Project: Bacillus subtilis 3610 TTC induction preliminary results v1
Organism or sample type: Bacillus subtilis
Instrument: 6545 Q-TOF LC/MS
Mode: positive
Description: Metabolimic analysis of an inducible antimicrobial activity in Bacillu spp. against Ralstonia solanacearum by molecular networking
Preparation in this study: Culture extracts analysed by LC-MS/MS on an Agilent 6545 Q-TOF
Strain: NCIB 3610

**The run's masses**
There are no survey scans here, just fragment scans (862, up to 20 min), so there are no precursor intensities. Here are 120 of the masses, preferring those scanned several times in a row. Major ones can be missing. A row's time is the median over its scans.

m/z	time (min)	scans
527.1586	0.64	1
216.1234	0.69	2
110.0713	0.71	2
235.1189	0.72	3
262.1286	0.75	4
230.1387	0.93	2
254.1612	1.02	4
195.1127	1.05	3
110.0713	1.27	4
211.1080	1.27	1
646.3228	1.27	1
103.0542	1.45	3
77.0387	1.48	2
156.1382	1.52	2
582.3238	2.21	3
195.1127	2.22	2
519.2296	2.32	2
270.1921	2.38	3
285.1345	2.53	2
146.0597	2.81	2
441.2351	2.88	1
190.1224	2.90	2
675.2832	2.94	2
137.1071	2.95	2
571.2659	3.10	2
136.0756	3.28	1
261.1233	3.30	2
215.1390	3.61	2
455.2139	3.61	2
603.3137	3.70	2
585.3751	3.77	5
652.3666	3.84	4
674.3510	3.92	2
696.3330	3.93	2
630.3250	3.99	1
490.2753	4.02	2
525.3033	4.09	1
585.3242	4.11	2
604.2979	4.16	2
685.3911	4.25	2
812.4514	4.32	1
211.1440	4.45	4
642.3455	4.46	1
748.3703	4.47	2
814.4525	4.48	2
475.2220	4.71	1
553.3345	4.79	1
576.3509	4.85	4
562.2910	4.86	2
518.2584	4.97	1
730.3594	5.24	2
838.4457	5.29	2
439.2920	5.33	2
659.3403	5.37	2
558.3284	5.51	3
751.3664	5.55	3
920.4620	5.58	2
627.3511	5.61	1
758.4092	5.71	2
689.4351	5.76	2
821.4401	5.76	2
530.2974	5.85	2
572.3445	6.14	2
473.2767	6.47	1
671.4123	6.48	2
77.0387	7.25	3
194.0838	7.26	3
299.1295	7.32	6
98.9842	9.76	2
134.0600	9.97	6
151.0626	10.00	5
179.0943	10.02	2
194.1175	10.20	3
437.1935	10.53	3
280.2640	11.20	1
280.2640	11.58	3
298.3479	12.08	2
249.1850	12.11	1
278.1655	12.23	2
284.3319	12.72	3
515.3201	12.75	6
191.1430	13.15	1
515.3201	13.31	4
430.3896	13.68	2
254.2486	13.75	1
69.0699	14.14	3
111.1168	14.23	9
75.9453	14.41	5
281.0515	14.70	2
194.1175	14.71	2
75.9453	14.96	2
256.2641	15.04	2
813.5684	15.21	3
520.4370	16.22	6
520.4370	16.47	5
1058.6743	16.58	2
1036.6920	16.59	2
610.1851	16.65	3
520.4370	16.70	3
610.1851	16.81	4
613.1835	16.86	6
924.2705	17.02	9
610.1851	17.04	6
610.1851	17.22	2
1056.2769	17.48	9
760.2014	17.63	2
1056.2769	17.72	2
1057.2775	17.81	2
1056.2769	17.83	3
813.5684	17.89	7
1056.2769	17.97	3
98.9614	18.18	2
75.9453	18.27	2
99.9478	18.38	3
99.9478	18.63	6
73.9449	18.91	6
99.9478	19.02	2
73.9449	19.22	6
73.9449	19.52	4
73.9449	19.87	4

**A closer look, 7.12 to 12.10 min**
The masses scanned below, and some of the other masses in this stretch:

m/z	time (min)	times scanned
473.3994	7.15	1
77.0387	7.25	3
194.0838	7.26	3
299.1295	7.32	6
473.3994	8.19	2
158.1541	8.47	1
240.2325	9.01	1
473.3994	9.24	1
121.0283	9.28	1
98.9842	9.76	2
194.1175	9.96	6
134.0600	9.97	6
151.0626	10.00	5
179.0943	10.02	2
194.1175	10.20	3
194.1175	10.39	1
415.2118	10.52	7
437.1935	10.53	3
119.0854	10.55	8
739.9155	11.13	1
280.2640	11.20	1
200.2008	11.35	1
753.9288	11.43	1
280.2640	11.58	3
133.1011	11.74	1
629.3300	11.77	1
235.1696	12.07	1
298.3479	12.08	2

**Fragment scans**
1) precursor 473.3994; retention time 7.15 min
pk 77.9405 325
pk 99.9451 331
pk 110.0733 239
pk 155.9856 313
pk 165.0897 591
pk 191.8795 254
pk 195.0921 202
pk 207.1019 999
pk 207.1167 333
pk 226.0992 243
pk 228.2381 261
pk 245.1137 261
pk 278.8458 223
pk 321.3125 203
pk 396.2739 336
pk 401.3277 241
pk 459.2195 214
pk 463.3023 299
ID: alpha-TOCHOPHERYL ACETATE, CC(=O)Oc1c(C)c(C)c2c(c1C)CCC(C)(CCCC(C)CCCC(C)CCCC(C)C)O2 or a close isomer (C31H52O3, [M+H]+). Some main peaks are unassigned, so the spectrum may be mixed.

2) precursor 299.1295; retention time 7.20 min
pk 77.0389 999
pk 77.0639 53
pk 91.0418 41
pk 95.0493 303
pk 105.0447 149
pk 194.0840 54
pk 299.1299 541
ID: Triphenyltetrazolium, C19H15N4, [M]+, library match (level 2). SMILES c1ccc(-c2nn(-c3ccccc3)[n+](-c3ccccc3)n2)cc1.
Peak assignments:
- m/z 299.1299 precursor
- m/z 105.0447 C6H5N2+
- m/z 77.0389 C6H5+ phenyl

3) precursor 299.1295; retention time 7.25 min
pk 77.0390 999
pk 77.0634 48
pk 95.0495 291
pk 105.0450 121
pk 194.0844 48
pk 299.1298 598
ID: Triphenyltetrazolium, C19H15N4, [M]+, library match (level 2). SMILES c1ccc(-c2nn(-c3ccccc3)[n+](-c3ccccc3)n2)cc1.
Peak assignments:
- m/z 299.1298 precursor
- m/z 105.0450 C6H5N2+
- m/z 77.0390 C6H5+ phenyl

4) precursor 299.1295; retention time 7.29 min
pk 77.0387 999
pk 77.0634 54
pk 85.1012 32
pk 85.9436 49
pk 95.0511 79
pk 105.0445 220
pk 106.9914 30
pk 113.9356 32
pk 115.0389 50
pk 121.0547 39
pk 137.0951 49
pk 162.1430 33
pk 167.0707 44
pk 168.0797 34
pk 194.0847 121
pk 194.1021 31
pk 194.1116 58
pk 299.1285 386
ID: Tentatively Triphenyltetrazolium, c1ccc(-c2nn(-c3ccccc3)[n+](-c3ccccc3)n2)cc1 (C19H15N4, [M]+).
Peak assignments:
- m/z 299.1285 precursor
- m/z 194.0847 C13H10N2+•
- m/z 105.0445 C6H5N2+
- m/z 77.0387 C6H5+
Structure candidates for C19H15N4 [M]+, most likely first:
- Triphenyltetrazolium, c1ccc(-c2nn(-c3ccccc3)[n+](-c3ccccc3)n2)cc1 (0.66)
- 1,3,5-triphenyltetrazol-1-ium, c1ccc(-c2nn(-c3ccccc3)n[n+]2-c2ccccc2)cc1 (0.03)
- not listed (0.31)

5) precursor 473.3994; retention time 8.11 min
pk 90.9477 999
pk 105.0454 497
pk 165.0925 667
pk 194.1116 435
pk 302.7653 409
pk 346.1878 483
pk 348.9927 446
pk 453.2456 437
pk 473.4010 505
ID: Best ion formula, uncertain: C31H53O3+. Some main peaks are unassigned, so the spectrum may be mixed.

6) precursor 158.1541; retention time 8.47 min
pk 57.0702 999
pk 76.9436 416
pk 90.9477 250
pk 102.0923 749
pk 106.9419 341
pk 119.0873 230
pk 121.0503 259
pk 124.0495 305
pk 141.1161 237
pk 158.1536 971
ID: Ion C9H20NO+, likely [M+H]+ of C9H19NO; structure open.

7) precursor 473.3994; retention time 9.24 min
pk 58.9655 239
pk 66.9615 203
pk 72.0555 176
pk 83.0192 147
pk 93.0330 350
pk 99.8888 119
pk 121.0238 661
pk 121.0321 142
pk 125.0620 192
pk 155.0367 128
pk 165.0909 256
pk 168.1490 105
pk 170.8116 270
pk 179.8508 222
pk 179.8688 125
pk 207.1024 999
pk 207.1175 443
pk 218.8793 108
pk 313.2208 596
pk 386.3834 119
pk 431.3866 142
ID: Tentatively alpha-TOCHOPHERYL ACETATE, CC(=O)Oc1c(C)c(C)c2c(c1C)CCC(C)(CCCC(C)CCCC(C)CCCC(C)C)O2 or a related isomer (C31H52O3, [M+H]+). Some main peaks are unassigned, so the spectrum may be mixed.

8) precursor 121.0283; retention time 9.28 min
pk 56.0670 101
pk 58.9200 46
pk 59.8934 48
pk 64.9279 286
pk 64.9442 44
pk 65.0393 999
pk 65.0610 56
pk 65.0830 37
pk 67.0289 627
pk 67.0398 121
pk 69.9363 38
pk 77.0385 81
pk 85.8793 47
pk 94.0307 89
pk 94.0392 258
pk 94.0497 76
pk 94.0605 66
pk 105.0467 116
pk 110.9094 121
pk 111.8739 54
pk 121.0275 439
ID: Best ion formula, uncertain: C7H5O2+.

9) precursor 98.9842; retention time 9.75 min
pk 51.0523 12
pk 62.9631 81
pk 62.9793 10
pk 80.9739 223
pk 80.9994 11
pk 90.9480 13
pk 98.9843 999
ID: Reads as inorganic or metal-containing ion.

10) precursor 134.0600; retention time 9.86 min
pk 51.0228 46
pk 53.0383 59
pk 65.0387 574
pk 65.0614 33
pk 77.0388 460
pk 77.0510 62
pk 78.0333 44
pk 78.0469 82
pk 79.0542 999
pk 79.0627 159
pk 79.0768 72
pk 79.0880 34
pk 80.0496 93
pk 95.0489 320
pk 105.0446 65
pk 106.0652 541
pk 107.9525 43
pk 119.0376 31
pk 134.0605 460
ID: The ion is C8H8NO+.
Peak assignments:
- m/z 134.0605 precursor
- m/z 106.0652 C7H8N+
- m/z 95.0489 C6H7O+
- m/z 80.0496 C5H6N+
- m/z 79.0542 C6H7+
- m/z 78.0333 C5H4N+
- m/z 77.0388 C6H5+
- m/z 65.0387 C5H5+
- m/z 53.0383 C4H5+
- m/z 51.0228 C4H3+

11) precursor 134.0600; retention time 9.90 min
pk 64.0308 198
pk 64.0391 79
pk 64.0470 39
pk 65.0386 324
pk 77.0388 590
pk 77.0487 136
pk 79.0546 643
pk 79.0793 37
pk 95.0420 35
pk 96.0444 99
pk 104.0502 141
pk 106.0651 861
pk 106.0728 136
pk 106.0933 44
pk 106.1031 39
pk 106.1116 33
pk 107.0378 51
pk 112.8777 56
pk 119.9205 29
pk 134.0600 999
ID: The ion is C8H8NO+. Possibly formed in the source.
Peak assignments:
- m/z 134.0600 precursor
- m/z 106.0651 C7H8N+
- m/z 104.0502 C7H6N+
- m/z 96.0444 C5H6NO+
- m/z 79.0546 C6H7+
- m/z 77.0388 C6H5+
- m/z 65.0386 C5H5+
- m/z 64.0308 C5H4+•

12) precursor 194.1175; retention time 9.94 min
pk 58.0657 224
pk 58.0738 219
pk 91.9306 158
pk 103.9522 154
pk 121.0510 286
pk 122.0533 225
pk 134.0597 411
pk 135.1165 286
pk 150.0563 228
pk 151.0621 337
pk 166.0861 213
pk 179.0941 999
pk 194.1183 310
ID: [M+H]+ of C11H15NO2: Ethyl 4-(dimethylamino)benzoate, CCOC(=O)c1ccc(N(C)C)cc1.
Peak assignments:
- m/z 194.1183 precursor
- m/z 179.0941 C10H13NO2+•
- m/z 166.0861 C9H12NO2+
- m/z 151.0621 C8H9NO2+•
- m/z 135.1165 C10H15+
- m/z 134.0597 C8H8NO+
- m/z 58.0657 C3H8N+
Structure candidates for C11H15NO2 [M+H]+, most likely first:
- Ethyl 4-(dimethylamino)benzoate, CCOC(=O)c1ccc(N(C)C)cc1 (0.93)
- not listed (0.07)

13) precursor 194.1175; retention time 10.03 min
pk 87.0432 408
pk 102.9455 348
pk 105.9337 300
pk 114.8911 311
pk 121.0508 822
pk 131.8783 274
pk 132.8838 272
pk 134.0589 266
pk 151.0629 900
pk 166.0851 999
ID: Tentatively Ethyl 4-(dimethylamino)benzoate, CCOC(=O)c1ccc(N(C)C)cc1 (C11H15NO2, [M+H]+).
Peak assignments:
- m/z 166.0851 C9H12NO2+
- m/z 151.0629 C8H9NO2+•
- m/z 134.0589 C8H8NO+
- m/z 87.0432 C4H7O2+
Structure candidates for C11H15NO2 [M+H]+, most likely first:
- Ethyl 4-(dimethylamino)benzoate, CCOC(=O)c1ccc(N(C)C)cc1 (0.51)
- not listed (0.49)

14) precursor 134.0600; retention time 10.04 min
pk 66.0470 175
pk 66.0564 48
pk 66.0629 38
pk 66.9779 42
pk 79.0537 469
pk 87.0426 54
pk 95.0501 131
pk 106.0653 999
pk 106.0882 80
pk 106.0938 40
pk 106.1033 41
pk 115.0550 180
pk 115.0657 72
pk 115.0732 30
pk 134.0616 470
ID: Ion C8H8NO+, likely [M+H]+ of C8H7NO; structure open.
Peak assignments:
- m/z 106.0653 C7H8N+
- m/z 79.0537 C6H7+
Structure candidates for C8H7NO [M+H]+, most likely first:
- 2-Oxindole, O=C1Cc2ccccc2N1 (0.44)
- 5,7-dihydrocyclopenta[c]pyridin-6-one, O=C1Cc2ccncc2C1 (0.06)
- 1,5-dihydrocyclopenta[b]pyridin-4-one, O=c1cc[nH]c2c1CC=C2 (0.05)
- not listed (0.45)

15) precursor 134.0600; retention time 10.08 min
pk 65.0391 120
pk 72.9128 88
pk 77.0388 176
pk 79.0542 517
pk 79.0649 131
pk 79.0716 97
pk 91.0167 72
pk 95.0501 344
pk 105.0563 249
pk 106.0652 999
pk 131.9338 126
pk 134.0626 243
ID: The ion is C8H8NO+.
Peak assignments:
- m/z 106.0652 C7H8N+
- m/z 105.0563 C7H7N+•
- m/z 79.0542 C6H7+
- m/z 77.0388 C6H5+
- m/z 65.0391 C5H5+

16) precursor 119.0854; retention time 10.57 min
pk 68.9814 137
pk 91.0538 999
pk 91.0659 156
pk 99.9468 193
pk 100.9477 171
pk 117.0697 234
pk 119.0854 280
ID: The ion is C9H11+. Possibly formed in the source.
Peak assignments:
- m/z 119.0854 precursor
- m/z 91.0538 C7H7+

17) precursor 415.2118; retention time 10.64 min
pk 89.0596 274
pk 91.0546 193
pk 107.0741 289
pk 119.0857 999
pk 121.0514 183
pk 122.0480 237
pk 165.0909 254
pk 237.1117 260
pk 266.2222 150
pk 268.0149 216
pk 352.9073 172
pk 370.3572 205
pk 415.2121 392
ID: Best ion formula, uncertain: C24H31O6+. A better scan would help confirm this.
Peak assignments:
- m/z 415.2121 precursor
- m/z 237.1117 C13H17O4+
- m/z 165.0909 C10H13O2+
- m/z 119.0857 C9H11+
- m/z 91.0546 C7H7+
Structure candidates, most likely first:
- Dimethyldibenzylidene sorbitol, Cc1ccc(C2OC3COC(c4ccc(C)c(C)c4)OC3C(C(O)CO)O2)cc1C as [M+H]+ (0.13)
- CCc1ccc(C2OC3COC(c4ccc(CC)cc4)OC3C(C(O)CO)O2)cc1 as [M+H]+ (0.10)
- Schizandrin, COc1cc2c(c(OC)c1OC)-c1c(cc(OC)c(OC)c1OC)CC(C)(O)C(C)C2 as [M+H-H2O]+ (0.04)
- not listed (0.73)

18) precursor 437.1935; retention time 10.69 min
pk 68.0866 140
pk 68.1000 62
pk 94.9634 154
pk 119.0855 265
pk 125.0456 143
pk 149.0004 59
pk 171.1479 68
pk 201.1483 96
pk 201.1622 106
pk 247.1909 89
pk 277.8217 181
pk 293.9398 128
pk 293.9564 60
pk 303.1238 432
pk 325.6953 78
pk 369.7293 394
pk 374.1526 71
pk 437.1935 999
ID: Best ion formula, uncertain: C24H30NaO6+. A better scan would help confirm this.

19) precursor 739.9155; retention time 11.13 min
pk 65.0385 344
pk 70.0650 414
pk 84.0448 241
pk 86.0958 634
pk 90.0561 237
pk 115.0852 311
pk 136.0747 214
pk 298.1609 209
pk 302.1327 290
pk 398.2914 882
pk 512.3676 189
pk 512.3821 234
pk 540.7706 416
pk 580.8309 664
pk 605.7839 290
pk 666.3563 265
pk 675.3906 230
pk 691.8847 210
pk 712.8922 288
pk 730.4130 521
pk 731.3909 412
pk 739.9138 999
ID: Unassigned.

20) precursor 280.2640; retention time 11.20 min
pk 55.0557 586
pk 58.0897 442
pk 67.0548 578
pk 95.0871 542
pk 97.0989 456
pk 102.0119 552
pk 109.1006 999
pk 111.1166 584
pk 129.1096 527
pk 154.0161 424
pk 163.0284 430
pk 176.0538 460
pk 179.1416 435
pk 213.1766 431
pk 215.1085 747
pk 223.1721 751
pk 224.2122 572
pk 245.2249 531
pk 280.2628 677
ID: Best ion formula, uncertain: C18H34NO+. Some main peaks are unassigned, so the spectrum may be mixed.

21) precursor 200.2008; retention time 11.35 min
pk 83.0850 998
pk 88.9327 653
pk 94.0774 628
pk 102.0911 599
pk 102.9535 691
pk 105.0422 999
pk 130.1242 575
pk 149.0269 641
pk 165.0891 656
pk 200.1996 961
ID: Ion C12H26NO+, likely [M+H]+ of C12H25NO; structure open. Some main peaks are unassigned, so the spectrum may be mixed.

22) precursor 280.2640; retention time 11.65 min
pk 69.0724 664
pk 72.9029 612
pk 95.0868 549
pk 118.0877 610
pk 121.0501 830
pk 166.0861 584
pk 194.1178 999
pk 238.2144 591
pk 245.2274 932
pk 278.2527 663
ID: Best ion formula, uncertain: C18H34NO+. Some main peaks are unassigned, so the spectrum may be mixed.

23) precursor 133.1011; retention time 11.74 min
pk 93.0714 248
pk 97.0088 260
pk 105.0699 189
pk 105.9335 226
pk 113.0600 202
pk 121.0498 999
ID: The ion is C10H13+. Some main peaks are unassigned, so the spectrum may be mixed.

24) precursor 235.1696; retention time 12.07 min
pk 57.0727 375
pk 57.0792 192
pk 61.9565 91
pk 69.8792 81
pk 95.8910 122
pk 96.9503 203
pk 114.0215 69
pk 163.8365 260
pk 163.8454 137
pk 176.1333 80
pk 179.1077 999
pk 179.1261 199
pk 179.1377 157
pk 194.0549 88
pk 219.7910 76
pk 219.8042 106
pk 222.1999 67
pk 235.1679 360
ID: Ion C15H23O2+, likely [M+H]+ of C15H22O2; structure open. Some main peaks are unassigned, so the spectrum may be mixed.

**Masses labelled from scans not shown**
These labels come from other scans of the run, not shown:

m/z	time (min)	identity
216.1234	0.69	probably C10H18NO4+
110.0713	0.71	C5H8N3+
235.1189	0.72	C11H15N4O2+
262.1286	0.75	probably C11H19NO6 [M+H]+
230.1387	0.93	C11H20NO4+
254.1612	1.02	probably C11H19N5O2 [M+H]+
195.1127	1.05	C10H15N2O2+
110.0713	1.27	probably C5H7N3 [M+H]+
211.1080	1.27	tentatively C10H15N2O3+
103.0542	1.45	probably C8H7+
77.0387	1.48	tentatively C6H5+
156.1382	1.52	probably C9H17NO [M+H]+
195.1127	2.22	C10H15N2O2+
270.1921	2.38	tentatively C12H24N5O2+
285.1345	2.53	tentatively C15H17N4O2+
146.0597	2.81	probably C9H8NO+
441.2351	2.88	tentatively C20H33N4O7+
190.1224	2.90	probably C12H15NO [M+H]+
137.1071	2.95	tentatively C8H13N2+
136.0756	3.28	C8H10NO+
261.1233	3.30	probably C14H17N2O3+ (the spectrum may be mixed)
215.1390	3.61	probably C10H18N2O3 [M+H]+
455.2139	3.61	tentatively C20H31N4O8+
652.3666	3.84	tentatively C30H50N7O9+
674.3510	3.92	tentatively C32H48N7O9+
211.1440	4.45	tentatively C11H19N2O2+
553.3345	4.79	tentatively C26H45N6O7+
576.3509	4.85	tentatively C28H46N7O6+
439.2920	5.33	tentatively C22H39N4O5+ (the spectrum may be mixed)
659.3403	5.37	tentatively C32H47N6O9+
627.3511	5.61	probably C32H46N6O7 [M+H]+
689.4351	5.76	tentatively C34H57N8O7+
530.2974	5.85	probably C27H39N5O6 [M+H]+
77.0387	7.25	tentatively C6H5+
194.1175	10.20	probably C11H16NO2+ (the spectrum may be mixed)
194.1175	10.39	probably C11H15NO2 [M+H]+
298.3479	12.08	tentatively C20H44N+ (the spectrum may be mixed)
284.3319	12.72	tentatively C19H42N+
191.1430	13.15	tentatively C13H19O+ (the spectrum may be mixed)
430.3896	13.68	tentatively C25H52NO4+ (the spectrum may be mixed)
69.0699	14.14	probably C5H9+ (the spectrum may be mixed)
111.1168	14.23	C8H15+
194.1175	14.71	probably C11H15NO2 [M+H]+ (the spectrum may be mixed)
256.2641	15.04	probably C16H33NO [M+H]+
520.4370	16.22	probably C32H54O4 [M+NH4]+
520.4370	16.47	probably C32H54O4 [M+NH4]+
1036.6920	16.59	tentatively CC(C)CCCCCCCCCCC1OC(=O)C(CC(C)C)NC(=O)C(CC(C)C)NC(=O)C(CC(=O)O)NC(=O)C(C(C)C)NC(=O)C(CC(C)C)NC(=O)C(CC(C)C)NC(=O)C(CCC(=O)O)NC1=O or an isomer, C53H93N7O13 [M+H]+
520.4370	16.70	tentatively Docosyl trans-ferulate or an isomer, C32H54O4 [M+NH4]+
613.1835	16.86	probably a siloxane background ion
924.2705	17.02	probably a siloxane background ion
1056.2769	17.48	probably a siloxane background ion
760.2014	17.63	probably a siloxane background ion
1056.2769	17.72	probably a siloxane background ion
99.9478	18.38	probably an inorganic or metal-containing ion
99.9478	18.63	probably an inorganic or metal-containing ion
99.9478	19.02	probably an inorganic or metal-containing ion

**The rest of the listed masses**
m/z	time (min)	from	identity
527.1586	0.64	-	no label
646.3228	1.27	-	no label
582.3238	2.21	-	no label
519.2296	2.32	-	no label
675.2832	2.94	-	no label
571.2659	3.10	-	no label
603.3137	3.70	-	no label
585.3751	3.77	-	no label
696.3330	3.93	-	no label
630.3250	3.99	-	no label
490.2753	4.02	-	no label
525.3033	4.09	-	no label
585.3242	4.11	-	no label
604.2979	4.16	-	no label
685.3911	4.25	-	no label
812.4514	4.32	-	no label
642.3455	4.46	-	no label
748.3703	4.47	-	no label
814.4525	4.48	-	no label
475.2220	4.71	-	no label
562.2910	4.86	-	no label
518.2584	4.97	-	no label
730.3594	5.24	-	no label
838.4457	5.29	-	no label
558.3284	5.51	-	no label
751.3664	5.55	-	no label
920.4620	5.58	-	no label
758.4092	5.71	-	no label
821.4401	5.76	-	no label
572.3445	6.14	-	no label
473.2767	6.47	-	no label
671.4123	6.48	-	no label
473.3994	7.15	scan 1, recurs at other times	likely alpha-TOCHOPHERYL ACETATE or an isomer, C31H52O3 [M+H]+ (the spectrum may be mixed) (perhaps background, or a peak's tail)
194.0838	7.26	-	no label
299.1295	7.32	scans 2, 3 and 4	putatively Triphenyltetrazolium, C19H15N4 [M]+, usually a lab contaminant
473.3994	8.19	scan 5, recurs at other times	tentatively C31H53O3+ (the spectrum may be mixed) (perhaps background, or a peak's tail)
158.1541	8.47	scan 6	probably C9H19NO [M+H]+
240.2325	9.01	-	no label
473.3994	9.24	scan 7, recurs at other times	tentatively alpha-TOCHOPHERYL ACETATE or an isomer, C31H52O3 [M+H]+ (the spectrum may be mixed) (perhaps background, or a peak's tail)
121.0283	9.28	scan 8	tentatively C7H5O2+
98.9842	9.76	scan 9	probably an inorganic or metal-containing ion
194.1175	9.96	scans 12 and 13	Ethyl 4-(dimethylamino)benzoate, C11H15NO2 [M+H]+
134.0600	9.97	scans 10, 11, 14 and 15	probably C8H7NO [M+H]+
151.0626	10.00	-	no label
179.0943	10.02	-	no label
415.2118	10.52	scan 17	tentatively C24H31O6+
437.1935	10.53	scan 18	tentatively C24H30NaO6+
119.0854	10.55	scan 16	C9H11+
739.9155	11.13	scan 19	no label
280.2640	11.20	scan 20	tentatively C18H34NO+ (the spectrum may be mixed)
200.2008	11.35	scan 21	probably C12H25NO [M+H]+ (the spectrum may be mixed)
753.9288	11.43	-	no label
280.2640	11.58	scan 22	tentatively C18H34NO+ (the spectrum may be mixed)
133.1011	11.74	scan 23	probably C10H13+ (the spectrum may be mixed)
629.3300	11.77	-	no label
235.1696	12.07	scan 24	probably C15H22O2 [M+H]+ (the spectrum may be mixed)
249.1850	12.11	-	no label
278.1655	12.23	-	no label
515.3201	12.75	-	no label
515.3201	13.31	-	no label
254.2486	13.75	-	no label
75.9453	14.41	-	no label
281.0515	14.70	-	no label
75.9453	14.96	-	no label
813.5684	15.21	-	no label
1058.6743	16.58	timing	probably [M+Na]+ of the molecule that gives 1036.6920 (C53H93N7O13)
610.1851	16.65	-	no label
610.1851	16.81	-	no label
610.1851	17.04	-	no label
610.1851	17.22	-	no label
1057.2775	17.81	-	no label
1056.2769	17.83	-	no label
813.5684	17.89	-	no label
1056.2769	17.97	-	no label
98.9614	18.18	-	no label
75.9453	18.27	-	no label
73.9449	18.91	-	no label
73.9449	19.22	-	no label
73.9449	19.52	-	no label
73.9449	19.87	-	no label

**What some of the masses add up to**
- At 16.59 min, 2 masses probably come from one molecule, tentatively CC(C)CCCCCCCCCCC1OC(=O)C(CC(C)C)NC(=O)C(CC(C)C)NC(=O)C(CC(=O)O)NC(=O)C(C(C)C)NC(=O)C(CC(C)C)NC(=O)C(CC(C)C)NC(=O)C(CCC(=O)O)NC1=O or an isomer (C53H93N7O13): 1036.6920 [M+H]+ and 1058.6743 [M+Na]+.